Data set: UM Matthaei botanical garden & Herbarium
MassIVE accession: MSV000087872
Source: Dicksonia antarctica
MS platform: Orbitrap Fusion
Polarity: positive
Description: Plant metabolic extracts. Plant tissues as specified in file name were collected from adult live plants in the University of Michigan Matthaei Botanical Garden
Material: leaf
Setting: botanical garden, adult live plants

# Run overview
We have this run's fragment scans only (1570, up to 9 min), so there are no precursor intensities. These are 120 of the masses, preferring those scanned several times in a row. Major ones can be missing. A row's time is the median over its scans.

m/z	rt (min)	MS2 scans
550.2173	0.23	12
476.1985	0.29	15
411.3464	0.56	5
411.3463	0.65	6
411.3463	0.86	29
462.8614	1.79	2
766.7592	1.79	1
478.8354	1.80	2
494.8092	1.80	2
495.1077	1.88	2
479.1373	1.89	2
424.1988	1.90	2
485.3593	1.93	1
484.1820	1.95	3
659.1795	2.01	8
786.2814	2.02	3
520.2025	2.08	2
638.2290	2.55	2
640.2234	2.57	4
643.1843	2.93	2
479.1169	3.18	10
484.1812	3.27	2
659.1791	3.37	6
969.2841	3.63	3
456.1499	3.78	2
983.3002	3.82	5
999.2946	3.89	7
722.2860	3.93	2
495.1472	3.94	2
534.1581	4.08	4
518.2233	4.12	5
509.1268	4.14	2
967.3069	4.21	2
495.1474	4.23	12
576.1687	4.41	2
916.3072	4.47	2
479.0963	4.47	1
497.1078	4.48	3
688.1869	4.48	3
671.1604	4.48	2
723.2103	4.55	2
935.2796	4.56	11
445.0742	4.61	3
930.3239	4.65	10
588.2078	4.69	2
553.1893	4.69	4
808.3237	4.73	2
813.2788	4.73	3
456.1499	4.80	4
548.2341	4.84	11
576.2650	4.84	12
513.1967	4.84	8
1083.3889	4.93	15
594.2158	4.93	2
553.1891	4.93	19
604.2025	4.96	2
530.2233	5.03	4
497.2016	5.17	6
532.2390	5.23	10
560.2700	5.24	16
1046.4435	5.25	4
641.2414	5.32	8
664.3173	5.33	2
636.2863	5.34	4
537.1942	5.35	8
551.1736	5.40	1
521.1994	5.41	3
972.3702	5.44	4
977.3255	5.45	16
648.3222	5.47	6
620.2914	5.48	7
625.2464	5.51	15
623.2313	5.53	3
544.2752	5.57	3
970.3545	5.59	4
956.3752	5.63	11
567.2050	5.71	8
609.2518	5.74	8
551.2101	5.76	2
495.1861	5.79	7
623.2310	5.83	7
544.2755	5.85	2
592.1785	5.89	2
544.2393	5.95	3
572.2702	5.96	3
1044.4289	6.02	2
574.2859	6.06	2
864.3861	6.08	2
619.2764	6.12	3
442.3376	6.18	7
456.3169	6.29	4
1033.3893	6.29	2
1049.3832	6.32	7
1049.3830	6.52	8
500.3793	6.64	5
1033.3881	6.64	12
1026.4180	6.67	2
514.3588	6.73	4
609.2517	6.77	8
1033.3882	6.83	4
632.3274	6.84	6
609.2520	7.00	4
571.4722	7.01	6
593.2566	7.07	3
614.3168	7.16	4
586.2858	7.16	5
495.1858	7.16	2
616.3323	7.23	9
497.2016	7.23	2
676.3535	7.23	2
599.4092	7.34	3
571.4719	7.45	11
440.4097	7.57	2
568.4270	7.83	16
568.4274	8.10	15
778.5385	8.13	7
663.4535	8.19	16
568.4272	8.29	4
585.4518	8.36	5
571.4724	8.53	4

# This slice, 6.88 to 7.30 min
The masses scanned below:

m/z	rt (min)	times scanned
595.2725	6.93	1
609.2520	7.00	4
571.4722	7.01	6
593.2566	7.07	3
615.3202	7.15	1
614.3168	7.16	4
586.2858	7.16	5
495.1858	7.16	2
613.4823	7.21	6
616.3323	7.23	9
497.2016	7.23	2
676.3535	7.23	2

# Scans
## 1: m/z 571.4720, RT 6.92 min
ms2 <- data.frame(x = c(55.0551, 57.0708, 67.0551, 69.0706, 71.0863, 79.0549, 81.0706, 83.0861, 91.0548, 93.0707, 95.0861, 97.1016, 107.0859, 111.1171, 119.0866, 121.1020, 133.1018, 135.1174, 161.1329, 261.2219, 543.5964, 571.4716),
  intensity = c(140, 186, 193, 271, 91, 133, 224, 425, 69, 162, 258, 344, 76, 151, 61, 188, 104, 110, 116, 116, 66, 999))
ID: Best ion formula, uncertain: C37H63O4+.
Annotated peaks:
- 55.0551 C4H7+
- 57.0708 C4H9+
- 67.0551 C5H7+
- 69.0706 C5H9+
- 71.0863 C5H11+
- 79.0549 C6H7+
- 81.0706 C6H9+
- 83.0861 C6H11+
- 91.0548 C7H7+
- 93.0707 C7H9+
- 95.0861 C7H11+
- 97.1016 C7H13+
- 107.0859 C8H11+
- 111.1171 C8H15+
- 119.0866 C9H11+
- 121.1020 C9H13+
- 133.1018 C10H13+
- 135.1174 C10H15+
- 161.1329 C12H17+
- 261.2219 C18H29O+
- 571.4716 precursor

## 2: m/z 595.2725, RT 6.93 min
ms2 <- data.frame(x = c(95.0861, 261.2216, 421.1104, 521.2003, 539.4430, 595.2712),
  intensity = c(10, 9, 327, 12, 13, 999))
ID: Best ion formula, uncertain: C28H44NaO12+. This ion alone may not settle the call.
Annotated peaks:
- 421.1104 C18H22NaO10+
- 595.2712 precursor

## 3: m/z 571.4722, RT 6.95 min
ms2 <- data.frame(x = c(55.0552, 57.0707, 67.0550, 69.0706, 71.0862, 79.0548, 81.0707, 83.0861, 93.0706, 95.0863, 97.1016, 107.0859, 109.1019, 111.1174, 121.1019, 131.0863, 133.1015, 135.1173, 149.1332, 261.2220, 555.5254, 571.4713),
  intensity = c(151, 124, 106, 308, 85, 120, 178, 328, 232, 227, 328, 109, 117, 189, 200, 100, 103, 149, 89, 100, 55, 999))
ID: Best ion formula, uncertain: C37H63O4+.
Annotated peaks:
- 55.0552 C4H7+
- 57.0707 C4H9+
- 67.0550 C5H7+
- 69.0706 C5H9+
- 71.0862 C5H11+
- 79.0548 C6H7+
- 81.0707 C6H9+
- 83.0861 C6H11+
- 93.0706 C7H9+
- 95.0863 C7H11+
- 97.1016 C7H13+
- 107.0859 C8H11+
- 109.1019 C8H13+
- 111.1174 C8H15+
- 121.1019 C9H13+
- 131.0863 C10H11+
- 133.1015 C10H13+
- 135.1173 C10H15+
- 149.1332 C11H17+
- 261.2220 C18H29O+
- 571.4713 precursor

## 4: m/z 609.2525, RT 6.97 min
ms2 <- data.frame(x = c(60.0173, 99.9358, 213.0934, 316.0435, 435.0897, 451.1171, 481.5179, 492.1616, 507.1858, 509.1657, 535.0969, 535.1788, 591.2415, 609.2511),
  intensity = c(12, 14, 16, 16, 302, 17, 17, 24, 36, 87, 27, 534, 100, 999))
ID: Mass differences fit H2O to 591.2415. Formula candidates: C32H35F2N4O6+, score 0.25; C29H38N4NaO9+, score 0.21; C29H36F3N4O7+, score 0.18. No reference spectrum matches.

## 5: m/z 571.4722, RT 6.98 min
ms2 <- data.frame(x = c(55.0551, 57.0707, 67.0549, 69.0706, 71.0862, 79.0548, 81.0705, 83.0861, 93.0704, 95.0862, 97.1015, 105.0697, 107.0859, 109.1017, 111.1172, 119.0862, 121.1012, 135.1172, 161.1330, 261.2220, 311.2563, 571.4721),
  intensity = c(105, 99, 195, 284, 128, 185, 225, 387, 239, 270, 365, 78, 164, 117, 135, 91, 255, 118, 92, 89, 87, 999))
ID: Best ion formula, uncertain: C37H63O4+.
Annotated peaks:
- 55.0551 C4H7+
- 57.0707 C4H9+
- 67.0549 C5H7+
- 69.0706 C5H9+
- 71.0862 C5H11+
- 79.0548 C6H7+
- 81.0705 C6H9+
- 83.0861 C6H11+
- 93.0704 C7H9+
- 95.0862 C7H11+
- 97.1015 C7H13+
- 105.0697 C8H9+
- 107.0859 C8H11+
- 109.1017 C8H13+
- 111.1172 C8H15+
- 119.0862 C9H11+
- 121.1012 C9H13+
- 135.1172 C10H15+
- 161.1330 C12H17+
- 261.2220 C18H29O+
- 571.4721 precursor

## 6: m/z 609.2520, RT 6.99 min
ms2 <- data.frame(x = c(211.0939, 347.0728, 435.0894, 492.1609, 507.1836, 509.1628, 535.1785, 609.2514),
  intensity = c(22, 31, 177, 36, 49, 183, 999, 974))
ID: Formula candidates: C28H42NaO13+, score 0.58. The first would be C28H42O13 as [M+Na]+. If C28H42NaO13+: fragment formulas: 535.1785 C24H32NaO12+, 509.1628 C22H30NaO12+, 507.1836 C23H32NaO11+, 435.0894 C18H20NaO11+. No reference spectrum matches.

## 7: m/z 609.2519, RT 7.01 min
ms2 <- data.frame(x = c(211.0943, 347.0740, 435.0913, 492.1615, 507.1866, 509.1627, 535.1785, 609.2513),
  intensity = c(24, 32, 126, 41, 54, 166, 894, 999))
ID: Formula candidates: C28H42NaO13+, score 0.58. The first would be C28H42O13 as [M+Na]+. If C28H42NaO13+: fragment formulas: 535.1785 C24H32NaO12+, 509.1627 C22H30NaO12+, 435.0913 C18H20NaO11+. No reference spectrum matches.

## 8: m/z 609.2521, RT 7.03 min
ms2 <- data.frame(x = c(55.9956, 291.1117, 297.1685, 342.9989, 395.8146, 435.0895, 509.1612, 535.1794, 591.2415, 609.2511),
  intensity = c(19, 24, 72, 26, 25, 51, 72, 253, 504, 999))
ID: Mass differences fit H2O to 591.2415. Formula candidates: C28H42NaO13+, score 0.78. The first would be C28H42O13 as [M+Na]+. If C28H42NaO13+: fragments: 591.2415 C28H40NaO12+, 535.1794 C24H32NaO12+, 509.1612 C22H30NaO12+, 435.0895 C18H20NaO11+. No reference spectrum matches.

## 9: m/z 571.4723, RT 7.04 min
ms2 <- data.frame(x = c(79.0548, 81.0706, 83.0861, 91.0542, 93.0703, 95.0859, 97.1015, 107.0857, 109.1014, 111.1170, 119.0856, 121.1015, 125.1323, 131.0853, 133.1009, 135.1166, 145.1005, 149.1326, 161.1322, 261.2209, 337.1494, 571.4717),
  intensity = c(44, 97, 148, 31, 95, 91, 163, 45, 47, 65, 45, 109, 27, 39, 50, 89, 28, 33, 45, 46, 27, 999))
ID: Best ion formula, uncertain: C37H63O4+.
Annotated peaks:
- 79.0548 C6H7+
- 81.0706 C6H9+
- 83.0861 C6H11+
- 91.0542 C7H7+
- 93.0703 C7H9+
- 95.0859 C7H11+
- 97.1015 C7H13+
- 107.0857 C8H11+
- 109.1014 C8H13+
- 111.1170 C8H15+
- 119.0856 C9H11+
- 121.1015 C9H13+
- 125.1323 C9H17+
- 131.0853 C10H11+
- 133.1009 C10H13+
- 135.1166 C10H15+
- 145.1005 C11H13+
- 149.1326 C11H17+
- 161.1322 C12H17+
- 261.2209 C18H29O+
- 571.4717 precursor

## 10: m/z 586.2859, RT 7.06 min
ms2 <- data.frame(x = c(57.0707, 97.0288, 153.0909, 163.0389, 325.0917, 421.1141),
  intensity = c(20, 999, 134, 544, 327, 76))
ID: Best ion formula, uncertain: C28H44NO12+.
Annotated peaks:
- 97.0288 C5H5O2+
- 153.0909 C9H13O2+
- 325.0917 C15H17O8+

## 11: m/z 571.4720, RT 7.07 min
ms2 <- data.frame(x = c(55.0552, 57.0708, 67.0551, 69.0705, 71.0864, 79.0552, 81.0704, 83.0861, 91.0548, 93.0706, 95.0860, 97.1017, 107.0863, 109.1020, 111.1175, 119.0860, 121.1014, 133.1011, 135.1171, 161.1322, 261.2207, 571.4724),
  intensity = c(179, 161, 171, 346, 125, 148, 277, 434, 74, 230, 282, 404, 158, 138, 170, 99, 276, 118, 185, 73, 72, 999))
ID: Best ion formula, uncertain: C37H63O4+.
Annotated peaks:
- 55.0552 C4H7+
- 57.0708 C4H9+
- 67.0551 C5H7+
- 69.0705 C5H9+
- 71.0864 C5H11+
- 79.0552 C6H7+
- 81.0704 C6H9+
- 83.0861 C6H11+
- 91.0548 C7H7+
- 93.0706 C7H9+
- 95.0860 C7H11+
- 97.1017 C7H13+
- 107.0863 C8H11+
- 109.1020 C8H13+
- 111.1175 C8H15+
- 119.0860 C9H11+
- 121.1014 C9H13+
- 133.1011 C10H13+
- 135.1171 C10H15+
- 161.1322 C12H17+
- 261.2207 C18H29O+
- 571.4724 precursor

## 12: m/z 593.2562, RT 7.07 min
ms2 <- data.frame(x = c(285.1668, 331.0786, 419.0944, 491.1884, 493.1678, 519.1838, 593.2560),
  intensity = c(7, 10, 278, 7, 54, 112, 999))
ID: Formula candidates: C28H42NaO12+, score 0.55. The first would be C28H42O12 as [M+Na]+. If C28H42NaO12+: fragments: 519.1838 C24H32NaO11+, 493.1678 C22H30NaO11+, 419.0944 C18H20NaO10+. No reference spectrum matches.

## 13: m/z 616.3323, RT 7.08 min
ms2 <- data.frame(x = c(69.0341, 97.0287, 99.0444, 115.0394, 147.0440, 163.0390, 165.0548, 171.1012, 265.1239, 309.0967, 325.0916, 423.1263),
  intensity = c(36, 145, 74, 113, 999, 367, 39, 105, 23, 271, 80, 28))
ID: Formula candidates: C30H50NO12+, score 0.57. If C30H50NO12+: peaks explained: 325.0916 C15H17O8+, 309.0967 C15H17O7+, 171.1012 C9H15O3+, 147.0440 C9H7O2+, 115.0394 C5H7O3+, 99.0444 C5H7O2+, 97.0287 C5H5O2+. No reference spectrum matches.

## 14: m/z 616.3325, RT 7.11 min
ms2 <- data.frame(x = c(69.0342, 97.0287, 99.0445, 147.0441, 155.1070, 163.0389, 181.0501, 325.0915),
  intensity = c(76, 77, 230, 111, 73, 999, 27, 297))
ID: Formula candidates: C30H50NO12+, score 0.60. If C30H50NO12+: assigned product ions: 325.0915 C15H17O8+, 155.1070 C9H15O2+, 147.0441 C9H7O2+, 99.0445 C5H7O2+, 97.0287 C5H5O2+, 69.0342 C4H5O+. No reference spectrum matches.

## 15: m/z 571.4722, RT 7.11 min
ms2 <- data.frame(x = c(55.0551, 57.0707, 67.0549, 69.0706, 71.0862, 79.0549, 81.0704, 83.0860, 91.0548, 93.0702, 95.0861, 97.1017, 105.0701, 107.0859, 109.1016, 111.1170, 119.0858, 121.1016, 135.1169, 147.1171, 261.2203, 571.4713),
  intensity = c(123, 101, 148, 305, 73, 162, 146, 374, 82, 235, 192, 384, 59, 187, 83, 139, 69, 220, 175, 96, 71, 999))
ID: Best ion formula, uncertain: C37H63O4+.
Annotated peaks:
- 55.0551 C4H7+
- 57.0707 C4H9+
- 67.0549 C5H7+
- 69.0706 C5H9+
- 71.0862 C5H11+
- 79.0549 C6H7+
- 81.0704 C6H9+
- 83.0860 C6H11+
- 91.0548 C7H7+
- 93.0702 C7H9+
- 95.0861 C7H11+
- 97.1017 C7H13+
- 105.0701 C8H9+
- 107.0859 C8H11+
- 109.1016 C8H13+
- 111.1170 C8H15+
- 119.0858 C9H11+
- 121.1016 C9H13+
- 135.1169 C10H15+
- 147.1171 C11H15+
- 261.2203 C18H29O+
- 571.4713 precursor

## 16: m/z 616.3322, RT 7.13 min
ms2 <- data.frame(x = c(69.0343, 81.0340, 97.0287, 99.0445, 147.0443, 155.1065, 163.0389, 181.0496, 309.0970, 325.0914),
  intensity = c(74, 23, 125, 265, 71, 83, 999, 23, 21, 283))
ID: Low-mass fragments fit 99.0445 C5H7O2+, 97.0287 C5H5O2+, 69.0343 C4H5O+. Formula: undetermined. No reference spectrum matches.

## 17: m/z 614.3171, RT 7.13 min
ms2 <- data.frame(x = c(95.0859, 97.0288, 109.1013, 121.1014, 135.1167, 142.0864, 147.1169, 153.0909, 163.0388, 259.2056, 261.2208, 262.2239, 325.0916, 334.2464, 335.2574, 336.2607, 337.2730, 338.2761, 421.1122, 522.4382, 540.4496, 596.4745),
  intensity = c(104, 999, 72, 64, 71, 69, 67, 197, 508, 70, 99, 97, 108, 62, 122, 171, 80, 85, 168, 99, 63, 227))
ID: Best ion formula, uncertain: C30H48NO12+.
Annotated peaks:
- 95.0859 C7H11+
- 97.0288 C5H5O2+
- 109.1013 C8H13+
- 121.1014 C9H13+
- 135.1167 C10H15+
- 147.1169 C11H15+
- 153.0909 C9H13O2+
- 259.2056 C18H27O+
- 261.2208 C18H29O+
- 325.0916 C15H17O8+
- 335.2574 C21H35O3+
- 337.2730 C21H37O3+

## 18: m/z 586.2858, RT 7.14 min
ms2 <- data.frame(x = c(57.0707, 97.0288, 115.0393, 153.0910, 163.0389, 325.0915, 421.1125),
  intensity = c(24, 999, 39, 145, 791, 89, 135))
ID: Best ion formula, uncertain: C28H44NO12+.
Annotated peaks:
- 97.0288 C5H5O2+
- 153.0910 C9H13O2+
- 325.0915 C15H17O8+

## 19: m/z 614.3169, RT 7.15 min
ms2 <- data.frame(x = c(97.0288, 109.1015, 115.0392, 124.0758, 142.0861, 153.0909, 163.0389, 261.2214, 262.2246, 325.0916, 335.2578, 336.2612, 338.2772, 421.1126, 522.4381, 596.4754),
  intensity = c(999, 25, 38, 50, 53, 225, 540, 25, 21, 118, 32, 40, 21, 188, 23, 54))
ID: Best ion formula, uncertain: C30H48NO12+.
Annotated peaks:
- 97.0288 C5H5O2+
- 153.0909 C9H13O2+
- 325.0916 C15H17O8+

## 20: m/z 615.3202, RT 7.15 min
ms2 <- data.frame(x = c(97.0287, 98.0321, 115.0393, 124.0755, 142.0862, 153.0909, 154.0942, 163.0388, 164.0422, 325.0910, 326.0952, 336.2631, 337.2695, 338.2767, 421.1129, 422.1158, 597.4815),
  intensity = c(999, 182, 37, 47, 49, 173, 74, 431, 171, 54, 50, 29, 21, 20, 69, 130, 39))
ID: [M+H]+ of C23H46N6O13; a weak lead is Neomycin, NCC1OC(OC2C(CO)OC(OC3C(O)C(N)CC(N)C3OC3OC(CN)C(O)C(O)C3N)C2O)C(N)C(O)C1O or something close to it. Likely class: Organooxygen compounds.
Annotated peaks:
- 97.0287 C5H5O2+
- 124.0755 C7H10NO+
- 142.0862 C7H12NO2+
- 153.0909 C9H13O2+
- 326.0952 C8H16N5O9+

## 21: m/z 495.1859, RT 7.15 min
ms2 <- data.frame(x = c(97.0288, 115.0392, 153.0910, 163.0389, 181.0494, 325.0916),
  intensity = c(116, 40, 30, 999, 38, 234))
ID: Ion formula C24H31O11+; adduct and structure open.
Annotated peaks:
- 97.0288 C5H5O2+
- 115.0392 C5H7O3+
- 325.0916 C15H17O8+

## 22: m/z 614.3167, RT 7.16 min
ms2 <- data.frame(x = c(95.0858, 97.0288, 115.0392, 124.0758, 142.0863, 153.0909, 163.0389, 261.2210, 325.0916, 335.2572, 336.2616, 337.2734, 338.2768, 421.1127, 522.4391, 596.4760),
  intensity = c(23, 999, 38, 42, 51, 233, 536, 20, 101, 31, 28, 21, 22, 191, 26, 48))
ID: Best ion formula, uncertain: C30H48NO12+.
Annotated peaks:
- 97.0288 C5H5O2+
- 153.0909 C9H13O2+
- 325.0916 C15H17O8+

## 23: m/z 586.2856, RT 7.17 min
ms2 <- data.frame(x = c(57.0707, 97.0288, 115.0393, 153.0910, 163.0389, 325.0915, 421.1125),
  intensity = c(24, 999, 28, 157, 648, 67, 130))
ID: Best ion formula, uncertain: C28H44NO12+.
Annotated peaks:
- 97.0288 C5H5O2+
- 153.0910 C9H13O2+
- 325.0915 C15H17O8+

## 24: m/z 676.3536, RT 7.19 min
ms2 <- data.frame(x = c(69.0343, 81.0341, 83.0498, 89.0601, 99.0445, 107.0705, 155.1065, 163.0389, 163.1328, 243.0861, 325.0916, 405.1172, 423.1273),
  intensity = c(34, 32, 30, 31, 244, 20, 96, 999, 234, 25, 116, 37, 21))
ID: Formula candidates: C32H54NO14+, score 0.71. The first would be C32H50O14 as [M+NH4]+. If C32H54NO14+: fragments: 325.0916 C15H17O8+, 163.1328 C8H19O3+, 155.1065 C9H15O2+, 99.0445 C5H7O2+. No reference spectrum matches.

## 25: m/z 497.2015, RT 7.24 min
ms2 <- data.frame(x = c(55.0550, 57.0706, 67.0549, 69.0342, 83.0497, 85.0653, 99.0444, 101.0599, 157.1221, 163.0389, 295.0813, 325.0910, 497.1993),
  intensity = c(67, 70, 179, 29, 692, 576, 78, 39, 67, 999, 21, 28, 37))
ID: Best ion formula, uncertain: C24H33O11+.
Annotated peaks:
- 55.0550 C4H7+
- 57.0706 C4H9+
- 67.0549 C5H7+
- 83.0497 C5H7O+
- 85.0653 C5H9O+
- 99.0444 C5H7O2+
- 157.1221 C9H17O2+
- 497.1993 precursor

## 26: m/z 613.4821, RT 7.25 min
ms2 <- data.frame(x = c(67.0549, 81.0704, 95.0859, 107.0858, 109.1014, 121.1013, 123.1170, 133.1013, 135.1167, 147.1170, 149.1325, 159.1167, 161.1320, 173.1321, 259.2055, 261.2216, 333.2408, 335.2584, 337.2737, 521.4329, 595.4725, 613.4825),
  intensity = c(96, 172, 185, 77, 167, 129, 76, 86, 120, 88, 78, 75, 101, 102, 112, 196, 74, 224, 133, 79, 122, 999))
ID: Ion formula C39H65O5+; adduct and structure open. Likely class: Glycerolipids.
Annotated peaks:
- 67.0549 C5H7+
- 81.0704 C6H9+
- 95.0859 C7H11+
- 107.0858 C8H11+
- 109.1014 C8H13+
- 121.1013 C9H13+
- 123.1170 C9H15+
- 133.1013 C10H13+
- 135.1167 C10H15+
- 147.1170 C11H15+
- 149.1325 C11H17+
- 159.1167 C12H15+
- 161.1320 C12H17+
- 173.1321 C13H17+
- 259.2055 C18H27O+
- 261.2216 C18H29O+
- 335.2584 C21H35O3+
- 337.2737 C21H37O3+
- 595.4725 C39H63O4+
- 613.4825 precursor

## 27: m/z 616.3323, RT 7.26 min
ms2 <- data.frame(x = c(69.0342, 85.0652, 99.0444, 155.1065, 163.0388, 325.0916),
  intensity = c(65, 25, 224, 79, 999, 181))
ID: Best ion formula, uncertain: C30H50NO12+. This ion alone may not settle the call.
Annotated peaks:
- 69.0342 C4H5O+
- 99.0444 C5H7O2+
- 155.1065 C9H15O2+
- 325.0916 C15H17O8+

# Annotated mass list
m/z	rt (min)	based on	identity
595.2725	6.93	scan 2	tentatively C28H44NaO12+
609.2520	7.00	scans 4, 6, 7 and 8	not assigned
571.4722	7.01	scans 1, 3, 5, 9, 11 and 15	tentatively C37H63O4+
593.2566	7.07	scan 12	not assigned
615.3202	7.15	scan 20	tentatively Neomycin or an isomer, C23H46N6O13 [M+H]+
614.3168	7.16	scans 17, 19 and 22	tentatively C30H48NO12+
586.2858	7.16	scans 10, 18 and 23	tentatively C28H44NO12+
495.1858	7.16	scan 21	C24H31O11+
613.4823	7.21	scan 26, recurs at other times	C39H65O5+ (perhaps background, or a peak's tail)
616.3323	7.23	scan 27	tentatively C30H50NO12+
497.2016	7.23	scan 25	tentatively C24H33O11+
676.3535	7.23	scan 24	not assigned